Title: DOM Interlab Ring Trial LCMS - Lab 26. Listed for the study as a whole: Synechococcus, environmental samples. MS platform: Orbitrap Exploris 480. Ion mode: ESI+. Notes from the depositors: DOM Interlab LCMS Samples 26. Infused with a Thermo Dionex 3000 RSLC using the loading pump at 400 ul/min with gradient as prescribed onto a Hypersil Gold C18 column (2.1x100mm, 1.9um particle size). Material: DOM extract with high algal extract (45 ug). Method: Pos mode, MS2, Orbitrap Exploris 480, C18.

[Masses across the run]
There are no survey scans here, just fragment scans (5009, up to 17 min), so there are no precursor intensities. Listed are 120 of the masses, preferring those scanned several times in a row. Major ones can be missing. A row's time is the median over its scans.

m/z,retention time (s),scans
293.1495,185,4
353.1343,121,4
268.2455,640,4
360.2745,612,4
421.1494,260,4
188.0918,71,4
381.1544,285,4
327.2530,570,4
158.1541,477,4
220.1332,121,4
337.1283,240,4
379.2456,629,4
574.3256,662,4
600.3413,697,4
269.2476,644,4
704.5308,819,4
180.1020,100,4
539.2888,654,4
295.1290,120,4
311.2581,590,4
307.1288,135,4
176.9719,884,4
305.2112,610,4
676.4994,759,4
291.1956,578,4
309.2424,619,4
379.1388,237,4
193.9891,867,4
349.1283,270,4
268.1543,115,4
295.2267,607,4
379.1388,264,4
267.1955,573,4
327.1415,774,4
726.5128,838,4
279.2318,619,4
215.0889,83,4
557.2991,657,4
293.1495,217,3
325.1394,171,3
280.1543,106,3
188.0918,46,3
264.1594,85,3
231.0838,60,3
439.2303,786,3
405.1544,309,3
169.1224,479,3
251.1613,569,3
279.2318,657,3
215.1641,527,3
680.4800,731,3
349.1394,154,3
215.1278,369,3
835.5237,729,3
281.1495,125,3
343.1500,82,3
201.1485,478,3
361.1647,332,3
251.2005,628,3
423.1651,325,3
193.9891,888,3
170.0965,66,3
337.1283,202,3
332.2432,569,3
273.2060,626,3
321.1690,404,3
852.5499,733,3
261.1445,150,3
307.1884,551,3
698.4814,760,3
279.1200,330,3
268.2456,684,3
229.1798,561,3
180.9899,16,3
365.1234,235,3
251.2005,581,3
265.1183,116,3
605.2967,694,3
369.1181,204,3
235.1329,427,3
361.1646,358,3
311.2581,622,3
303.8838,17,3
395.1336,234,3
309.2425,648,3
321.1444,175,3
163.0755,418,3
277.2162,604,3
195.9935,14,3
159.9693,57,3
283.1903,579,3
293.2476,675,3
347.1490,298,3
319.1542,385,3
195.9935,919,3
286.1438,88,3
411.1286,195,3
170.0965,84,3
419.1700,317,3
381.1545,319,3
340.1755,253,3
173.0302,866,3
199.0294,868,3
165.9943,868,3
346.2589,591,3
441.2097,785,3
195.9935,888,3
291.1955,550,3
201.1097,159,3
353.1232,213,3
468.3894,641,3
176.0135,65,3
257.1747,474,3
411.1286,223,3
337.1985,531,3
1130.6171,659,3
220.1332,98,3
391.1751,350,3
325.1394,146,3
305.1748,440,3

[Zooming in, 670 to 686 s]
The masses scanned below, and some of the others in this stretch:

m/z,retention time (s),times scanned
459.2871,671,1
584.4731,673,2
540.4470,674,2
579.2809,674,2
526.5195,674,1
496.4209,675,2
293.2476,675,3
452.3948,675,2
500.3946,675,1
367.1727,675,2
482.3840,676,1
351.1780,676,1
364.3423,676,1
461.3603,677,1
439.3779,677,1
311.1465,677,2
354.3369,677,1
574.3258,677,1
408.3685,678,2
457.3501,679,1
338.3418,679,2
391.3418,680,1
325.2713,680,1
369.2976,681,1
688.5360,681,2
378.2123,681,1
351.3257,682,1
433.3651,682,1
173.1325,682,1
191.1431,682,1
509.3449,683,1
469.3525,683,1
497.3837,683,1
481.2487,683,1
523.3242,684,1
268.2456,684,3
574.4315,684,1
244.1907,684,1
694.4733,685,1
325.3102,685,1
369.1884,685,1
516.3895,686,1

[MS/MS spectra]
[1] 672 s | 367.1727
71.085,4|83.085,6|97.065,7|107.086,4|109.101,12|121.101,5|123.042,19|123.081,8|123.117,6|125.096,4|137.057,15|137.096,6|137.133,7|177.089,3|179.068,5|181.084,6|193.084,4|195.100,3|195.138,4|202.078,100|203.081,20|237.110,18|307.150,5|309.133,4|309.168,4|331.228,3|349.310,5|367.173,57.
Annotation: C17H28NaO7+; most likely C17H28O7 as [M+Na]+. No structure assigned.

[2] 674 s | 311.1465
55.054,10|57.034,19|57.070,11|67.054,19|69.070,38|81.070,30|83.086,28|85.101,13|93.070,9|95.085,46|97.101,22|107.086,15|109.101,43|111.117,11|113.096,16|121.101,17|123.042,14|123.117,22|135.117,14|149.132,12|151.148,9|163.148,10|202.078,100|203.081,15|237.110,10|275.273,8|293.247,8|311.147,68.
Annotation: Best ion formula, uncertain: C14H24NaO6+. This spectrum alone may not be enough to confirm it. (p = 0.76).
Fragment ions:
- 55.054: C4H7+
- 57.034: C3H5O+
- 57.070: C4H9+
- 67.054: C5H7+
- 69.070: C5H9+
- 81.070: C6H9+
- 83.086: C6H11+
- 85.101: C6H13+
- 93.070: C7H9+
- 95.085: C7H11+
- 97.101: C7H13+
- 107.086: C8H11+
- 109.101: C8H13+
- 111.117: C8H15+
- 113.096: C7H13O+
- 123.042: C5H8NaO2+
- 123.117: C9H15+
- 135.117: C10H15+
- 149.132: C11H17+
- 151.148: C11H19+
- 163.148: C12H19+
- 237.110: C11H18NaO4+ (loss of C3H6O2)
- 311.147: C14H24NaO6+ (precursor)

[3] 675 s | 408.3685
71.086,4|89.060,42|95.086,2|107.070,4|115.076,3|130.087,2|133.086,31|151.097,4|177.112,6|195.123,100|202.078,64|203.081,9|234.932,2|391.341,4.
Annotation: C22H50NO5+; most likely C22H46O5 as [M+NH4]+. No structure assigned. (p = 0.84).
Fragment ions:
- 151.097: C6H15O4+
- 195.123: C8H19O5+
- 391.341: C22H47O5+ (loss of NH3)
Ranked candidates for C22H46O5 [M+NH4]+:
- 2-[2-[2-(2-tetradecoxyethoxy)ethoxy]ethoxy]ethanol, CCCCCCCCCCCCCCOCCOCCOCCOCCO 0.23
- CCCCCCCCCCCCC(C)OCCOCCOCCOCCO (in silico) 0.03
- not listed 0.74

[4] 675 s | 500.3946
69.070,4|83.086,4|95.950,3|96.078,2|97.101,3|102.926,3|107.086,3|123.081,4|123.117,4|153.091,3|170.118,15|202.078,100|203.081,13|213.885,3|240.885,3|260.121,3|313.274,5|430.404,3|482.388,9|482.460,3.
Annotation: The ion is C28H54NO6+. A better scan would help confirm this.

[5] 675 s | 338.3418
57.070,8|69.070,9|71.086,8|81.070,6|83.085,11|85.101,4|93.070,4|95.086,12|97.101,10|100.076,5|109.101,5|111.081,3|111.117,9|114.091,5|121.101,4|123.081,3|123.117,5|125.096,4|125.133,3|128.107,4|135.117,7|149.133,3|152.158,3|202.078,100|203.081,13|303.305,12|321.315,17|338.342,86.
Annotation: The ion is C22H44NO+.

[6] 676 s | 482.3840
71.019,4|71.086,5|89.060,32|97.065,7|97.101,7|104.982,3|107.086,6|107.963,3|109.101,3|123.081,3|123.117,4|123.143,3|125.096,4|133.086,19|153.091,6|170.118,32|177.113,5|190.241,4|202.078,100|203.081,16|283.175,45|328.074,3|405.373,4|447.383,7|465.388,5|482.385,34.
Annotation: Best ion formula, uncertain: C28H52NO5+. Another ion of the same compound would help confirm this.

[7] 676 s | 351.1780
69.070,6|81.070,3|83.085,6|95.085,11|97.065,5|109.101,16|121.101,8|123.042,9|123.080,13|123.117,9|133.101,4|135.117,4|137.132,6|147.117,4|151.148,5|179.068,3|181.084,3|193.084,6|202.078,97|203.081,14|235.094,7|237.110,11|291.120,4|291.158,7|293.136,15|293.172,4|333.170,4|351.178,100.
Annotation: Best ion formula, uncertain: C17H28NaO6+.

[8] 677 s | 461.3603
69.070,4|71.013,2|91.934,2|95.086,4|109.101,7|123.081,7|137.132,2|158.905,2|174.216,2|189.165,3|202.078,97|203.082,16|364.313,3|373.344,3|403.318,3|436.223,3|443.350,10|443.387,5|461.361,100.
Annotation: Formula candidates: C27H50NaO4+ 0.19. Neutral losses: H2O to 443.350. Small ions: 109.101 C8H13+.

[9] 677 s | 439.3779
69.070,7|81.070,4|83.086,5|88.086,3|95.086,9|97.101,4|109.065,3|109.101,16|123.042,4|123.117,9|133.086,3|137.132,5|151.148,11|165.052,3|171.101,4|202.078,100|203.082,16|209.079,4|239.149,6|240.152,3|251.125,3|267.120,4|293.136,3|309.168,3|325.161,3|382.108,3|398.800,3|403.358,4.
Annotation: Best ion formula, uncertain: C27H51O4+.

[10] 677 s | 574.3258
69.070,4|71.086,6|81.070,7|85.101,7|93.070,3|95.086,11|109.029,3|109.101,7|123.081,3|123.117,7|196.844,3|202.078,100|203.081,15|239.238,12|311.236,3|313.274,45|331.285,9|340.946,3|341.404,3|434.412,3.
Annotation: A weak lead: SQMG 16:0, C25H48O11S, [M+NH4]+. (p = 0.53).
Fragment ions:
- 69.070: C5H9+
- 71.086: C5H11+
- 81.070: C6H9+
- 85.101: C6H13+
- 95.086: C7H11+
- 109.101: C8H13+
- 123.117: C9H15+
- 239.238: C16H31O+
- 313.274: C19H37O3+
- 331.285: C19H39O4+

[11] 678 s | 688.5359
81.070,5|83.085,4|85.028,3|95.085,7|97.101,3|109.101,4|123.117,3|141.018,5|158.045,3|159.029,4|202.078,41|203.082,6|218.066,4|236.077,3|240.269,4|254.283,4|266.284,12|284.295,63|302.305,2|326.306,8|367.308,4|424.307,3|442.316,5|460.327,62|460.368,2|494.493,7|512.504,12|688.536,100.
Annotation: Tentatively alpha-glucuronyl ceramide, CCCCCCCCCCCCCCCC(O)C(COC1OC(C(=O)O)C(O)C(O)C1O)NC(=O)CCCCCCCCCCCCC or a related isomer (C38H73NO9, [M+H]+). (p = 0.69).
Fragment ions:
- 81.070: C6H9+
- 83.085: C6H11+
- 85.028: C4H5O2+
- 95.085: C7H11+
- 97.101: C7H13+
- 109.101: C8H13+
- 123.117: C9H15+
- 141.018: C6H5O4+
- 158.045: C6H8NO4+
- 159.029: C6H7O5+
- 218.066: C8H12NO6+
- 236.077: C8H14NO7+
- 240.269: C16H34N+
- 254.283: C17H36N+
- 266.284: C18H36N+
- 284.295: C18H38NO+
- 326.306: C20H40NO2+
- 442.316: C24H44NO6+
- 460.327: C24H46NO7+
- 494.493: C32H64NO2+
- 512.504: C32H66NO3+
- 688.536: C38H74NO9+ (precursor)

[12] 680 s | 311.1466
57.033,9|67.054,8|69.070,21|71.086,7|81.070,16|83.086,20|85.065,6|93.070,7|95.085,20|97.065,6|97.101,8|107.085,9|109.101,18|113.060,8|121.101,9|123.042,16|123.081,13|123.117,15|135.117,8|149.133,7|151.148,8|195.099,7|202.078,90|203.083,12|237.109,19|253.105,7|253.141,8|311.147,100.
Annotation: Best ion formula, uncertain: C14H24NaO6+. (p = 0.65).
Fragment ions:
- 57.033: C3H5O+
- 67.054: C5H7+
- 69.070: C5H9+
- 71.086: C5H11+
- 81.070: C6H9+
- 83.086: C6H11+
- 85.065: C5H9O+
- 93.070: C7H9+
- 95.085: C7H11+
- 97.065: C6H9O+
- 97.101: C7H13+
- 107.085: C8H11+
- 109.101: C8H13+
- 113.060: C6H9O2+
- 123.042: C5H8NaO2+
- 123.117: C9H15+
- 135.117: C10H15+
- 149.133: C11H17+
- 151.148: C11H19+
- 195.099: C9H16NaO3+
- 237.109: C11H18NaO4+ (loss of C3H6O2)
- 253.105: C11H18NaO5+ (loss of C3H6O)
- 253.141: C12H22NaO4+ (loss of C2H2O2)
- 311.147: C14H24NaO6+ (precursor)

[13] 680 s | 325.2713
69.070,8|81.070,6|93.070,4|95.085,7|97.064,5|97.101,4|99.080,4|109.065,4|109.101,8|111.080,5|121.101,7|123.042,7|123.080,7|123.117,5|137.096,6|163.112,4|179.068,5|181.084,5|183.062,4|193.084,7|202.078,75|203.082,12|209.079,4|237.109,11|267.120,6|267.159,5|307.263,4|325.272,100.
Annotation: Small ions: 123.117 C9H15+, 111.080 C7H11O+, 109.101 C8H13+, 109.065 C7H9O+, 99.080 C6H11O+, 97.101 C7H13+, 97.064 C6H9O+, 95.085 C7H11+, 93.070 C7H9+, 81.070 C6H9+, 69.070 C5H9+.

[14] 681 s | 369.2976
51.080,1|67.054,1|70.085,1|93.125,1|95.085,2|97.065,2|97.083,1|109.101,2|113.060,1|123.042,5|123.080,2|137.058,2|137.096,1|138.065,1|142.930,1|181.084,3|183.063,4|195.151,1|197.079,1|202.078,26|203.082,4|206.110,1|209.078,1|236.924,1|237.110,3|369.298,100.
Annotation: Best ion formula, uncertain: C20H42NaO4+. Another ion of the same compound would help confirm this.

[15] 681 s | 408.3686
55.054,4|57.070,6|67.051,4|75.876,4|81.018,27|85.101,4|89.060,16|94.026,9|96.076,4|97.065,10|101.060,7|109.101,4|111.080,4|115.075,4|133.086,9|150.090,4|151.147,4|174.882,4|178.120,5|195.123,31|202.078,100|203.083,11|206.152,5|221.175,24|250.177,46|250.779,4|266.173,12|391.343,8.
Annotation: C22H50NO5+; most likely C22H46O5 as [M+NH4]+. No structure assigned. A better scan would help confirm this. (p = 0.78).
Fragment ions:
- 57.070: C4H9+
- 85.101: C6H13+
- 97.065: C6H9O+
- 101.060: C5H9O2+
- 109.101: C8H13+
- 111.080: C7H11O+
- 195.123: C8H19O5+
- 221.175: C11H25O4+
- 391.343: C22H47O5+ (loss of NH3)
Ranked candidates for C22H46O5 [M+NH4]+:
- 2-[2-[2-(2-tetradecoxyethoxy)ethoxy]ethoxy]ethanol, CCCCCCCCCCCCCCOCCOCCOCCOCCO 0.17
- not listed 0.83

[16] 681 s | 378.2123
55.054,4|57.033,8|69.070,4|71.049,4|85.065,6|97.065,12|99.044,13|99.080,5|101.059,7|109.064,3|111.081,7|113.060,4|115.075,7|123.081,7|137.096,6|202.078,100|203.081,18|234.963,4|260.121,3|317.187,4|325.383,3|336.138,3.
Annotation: Best ion formula, uncertain: C17H32NO8+. (p = 0.59).
Fragment ions:
- 55.054: C4H7+
- 57.033: C3H5O+
- 69.070: C5H9+
- 71.049: C4H7O+
- 85.065: C5H9O+
- 97.065: C6H9O+
- 99.044: C5H7O2+
- 99.080: C6H11O+
- 101.059: C5H9O2+
- 111.081: C7H11O+
- 113.060: C6H9O2+
- 115.075: C6H11O2+
- 137.096: C9H13O+
Ranked candidates for C17H28O8 [M+NH4]+:
- C(OCC(COCC1CO1)(COCC1CO1)COCC1CO1)C1CO1 0.19
- not listed 0.81

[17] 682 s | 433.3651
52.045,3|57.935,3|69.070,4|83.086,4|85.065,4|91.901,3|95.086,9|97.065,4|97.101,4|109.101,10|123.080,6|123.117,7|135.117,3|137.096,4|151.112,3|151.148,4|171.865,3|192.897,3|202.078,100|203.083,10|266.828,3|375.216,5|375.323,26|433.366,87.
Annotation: Formula candidates: C26H50NaO3+ 0.08. Small ions: 123.117 C9H15+, 109.101 C8H13+, 95.086 C7H11+.

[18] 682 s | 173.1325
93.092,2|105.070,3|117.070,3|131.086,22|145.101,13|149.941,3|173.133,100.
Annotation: The ion is C13H17+. (p = 0.99).
Fragment ions:
- 105.070: C8H9+ (loss of C5H8)
- 117.070: C9H9+ (loss of C4H8)
- 131.086: C10H11+ (loss of C3H6)
- 145.101: C11H13+ (loss of C2H4)
- 173.133: C13H17+ (precursor)

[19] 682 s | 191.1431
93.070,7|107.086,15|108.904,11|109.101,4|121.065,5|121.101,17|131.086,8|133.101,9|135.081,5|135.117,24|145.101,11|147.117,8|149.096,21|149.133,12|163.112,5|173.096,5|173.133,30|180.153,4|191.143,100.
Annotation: The ion is C13H19O+. (p = 1.00).
Fragment ions:
- 93.070: C7H9+ (loss of C6H10O)
- 107.086: C8H11+ (loss of C5H8O)
- 109.101: C8H13+ (loss of C5H6O)
- 121.065: C8H9O+ (loss of C5H10)
- 131.086: C10H11+ (loss of C3H8O)
- 133.101: C10H13+ (loss of C3H6O)
- 135.081: C9H11O+ (loss of C4H8)
- 135.117: C10H15+ (loss of C3H4O)
- 145.101: C11H13+ (loss of C2H6O)
- 147.117: C11H15+ (loss of C2H4O)
- 149.096: C10H13O+ (loss of C3H6)
- 149.133: C11H17+ (loss of C2H2O)
- 163.112: C11H15O+ (loss of C2H4)
- 173.133: C13H17+ (loss of H2O)
- 191.143: C13H19O+ (precursor)

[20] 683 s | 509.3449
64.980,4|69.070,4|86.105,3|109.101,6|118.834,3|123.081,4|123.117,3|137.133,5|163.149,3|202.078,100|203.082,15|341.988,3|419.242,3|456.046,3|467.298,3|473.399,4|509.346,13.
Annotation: Small ions: 137.133 C10H17+, 109.101 C8H13+.

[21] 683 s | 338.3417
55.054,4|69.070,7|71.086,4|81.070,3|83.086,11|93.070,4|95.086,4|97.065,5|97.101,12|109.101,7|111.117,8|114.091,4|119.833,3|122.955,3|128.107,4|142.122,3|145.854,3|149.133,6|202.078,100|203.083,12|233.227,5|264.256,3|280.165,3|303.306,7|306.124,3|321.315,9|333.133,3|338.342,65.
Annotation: The ion is C22H44NO+. Much of the strong signal is not assigned to this ion.

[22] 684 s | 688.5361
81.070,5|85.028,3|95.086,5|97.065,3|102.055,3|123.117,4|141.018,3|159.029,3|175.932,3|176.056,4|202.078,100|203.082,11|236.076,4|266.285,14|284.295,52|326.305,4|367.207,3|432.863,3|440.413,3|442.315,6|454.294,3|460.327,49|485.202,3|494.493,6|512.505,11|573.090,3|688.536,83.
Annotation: Tentatively alpha-glucuronyl ceramide, CCCCCCCCCCCCCCCC(O)C(COC1OC(C(=O)O)C(O)C(O)C1O)NC(=O)CCCCCCCCCCCCC or a related isomer (C38H73NO9, [M+H]+). (p = 0.50).
Fragment ions:
- 81.070: C6H9+
- 95.086: C7H11+
- 266.285: C18H36N+
- 284.295: C18H38NO+
- 442.315: C24H44NO6+
- 460.327: C24H46NO7+
- 494.493: C32H64NO2+
- 512.505: C32H66NO3+
- 688.536: C38H74NO9+ (precursor)
Ranked candidates for C38H73NO9 [M+H]+:
- alpha-glucuronyl ceramide, CCCCCCCCCCCCCCCC(O)C(COC1OC(C(=O)O)C(O)C(O)C1O)NC(=O)CCCCCCCCCCCCC 0.46
- CCCCCCCCCCCCCCCC(O)C(NC(=O)CCCCCCCCCCCCC)C(O)C1OC(C(=O)O)C(O)C(O)C1O 0.05
- not listed 0.49

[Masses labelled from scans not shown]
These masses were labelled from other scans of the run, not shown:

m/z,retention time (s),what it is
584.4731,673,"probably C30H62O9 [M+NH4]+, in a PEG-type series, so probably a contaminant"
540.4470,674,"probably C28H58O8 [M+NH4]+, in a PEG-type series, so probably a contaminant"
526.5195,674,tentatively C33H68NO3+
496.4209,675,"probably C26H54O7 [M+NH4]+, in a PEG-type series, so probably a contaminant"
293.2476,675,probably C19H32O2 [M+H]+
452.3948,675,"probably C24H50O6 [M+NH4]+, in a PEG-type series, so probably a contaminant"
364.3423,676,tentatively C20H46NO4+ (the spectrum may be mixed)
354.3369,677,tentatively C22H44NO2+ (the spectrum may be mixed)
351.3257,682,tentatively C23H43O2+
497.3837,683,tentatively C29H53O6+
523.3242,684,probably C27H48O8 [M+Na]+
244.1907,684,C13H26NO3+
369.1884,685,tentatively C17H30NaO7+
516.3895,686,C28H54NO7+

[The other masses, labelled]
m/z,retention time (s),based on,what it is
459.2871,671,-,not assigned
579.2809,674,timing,probably [M+Na]+ of the molecule that gives 574.3258 (tentatively SQMG 16:0)
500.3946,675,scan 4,probably C28H54NO6+
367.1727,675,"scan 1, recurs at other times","probably C17H28O7 [M+Na]+ (perhaps background, or a peak's tail)"
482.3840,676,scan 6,tentatively C28H52NO5+
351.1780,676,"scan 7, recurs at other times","tentatively C17H28NaO6+ (perhaps background, or a peak's tail)"
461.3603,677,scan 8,not assigned
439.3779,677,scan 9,tentatively C27H51O4+
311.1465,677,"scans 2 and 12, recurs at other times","tentatively C14H24NaO6+ (perhaps background, or a peak's tail)"
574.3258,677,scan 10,"tentatively SQMG 16:0, C25H48O11S [M+NH4]+"
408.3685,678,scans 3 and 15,"probably C22H46O5 [M+NH4]+, in a PEG-type series, so probably a contaminant"
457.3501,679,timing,"probably [M+Na]+ of the molecule that gives 452.3948 (C24H50O6), in a PEG-type series, so probably a contaminant"
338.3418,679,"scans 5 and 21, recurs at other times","probably C22H44NO+ (perhaps background, or a peak's tail)"
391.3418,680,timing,"probably [M+H]+ of the molecule that gives 408.3685 (C22H46O5), in a PEG-type series, so probably a contaminant"
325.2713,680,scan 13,not assigned
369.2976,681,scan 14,tentatively C20H42NaO4+
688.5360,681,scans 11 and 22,"tentatively alpha-glucuronyl ceramide or an isomer, C38H73NO9 [M+H]+"
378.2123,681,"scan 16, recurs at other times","tentatively C17H32NO8+ (perhaps background, or a peak's tail)"
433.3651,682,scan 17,not assigned
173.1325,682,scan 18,C13H17+
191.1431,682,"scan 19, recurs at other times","C13H19O+ (perhaps background, or a peak's tail)"
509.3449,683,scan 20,not assigned
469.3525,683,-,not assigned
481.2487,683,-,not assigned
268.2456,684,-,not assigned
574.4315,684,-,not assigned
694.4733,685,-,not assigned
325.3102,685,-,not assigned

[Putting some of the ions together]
- At 675 s, 2 masses probably come from one molecule, C24H50O6, in a PEG-type series, so probably a contaminant: 452.3948 [M+NH4]+ and 457.3501 [M+Na]+.
- At 677 s, 2 masses probably come from one molecule, tentatively SQMG 16:0 (C25H48O11S): 574.3258 [M+NH4]+ and 579.2809 [M+Na]+.
- At 678 s, 2 masses probably come from one molecule, C22H46O5, in a PEG-type series, so probably a contaminant: 408.3685 [M+NH4]+ and 391.3418 [M+H]+.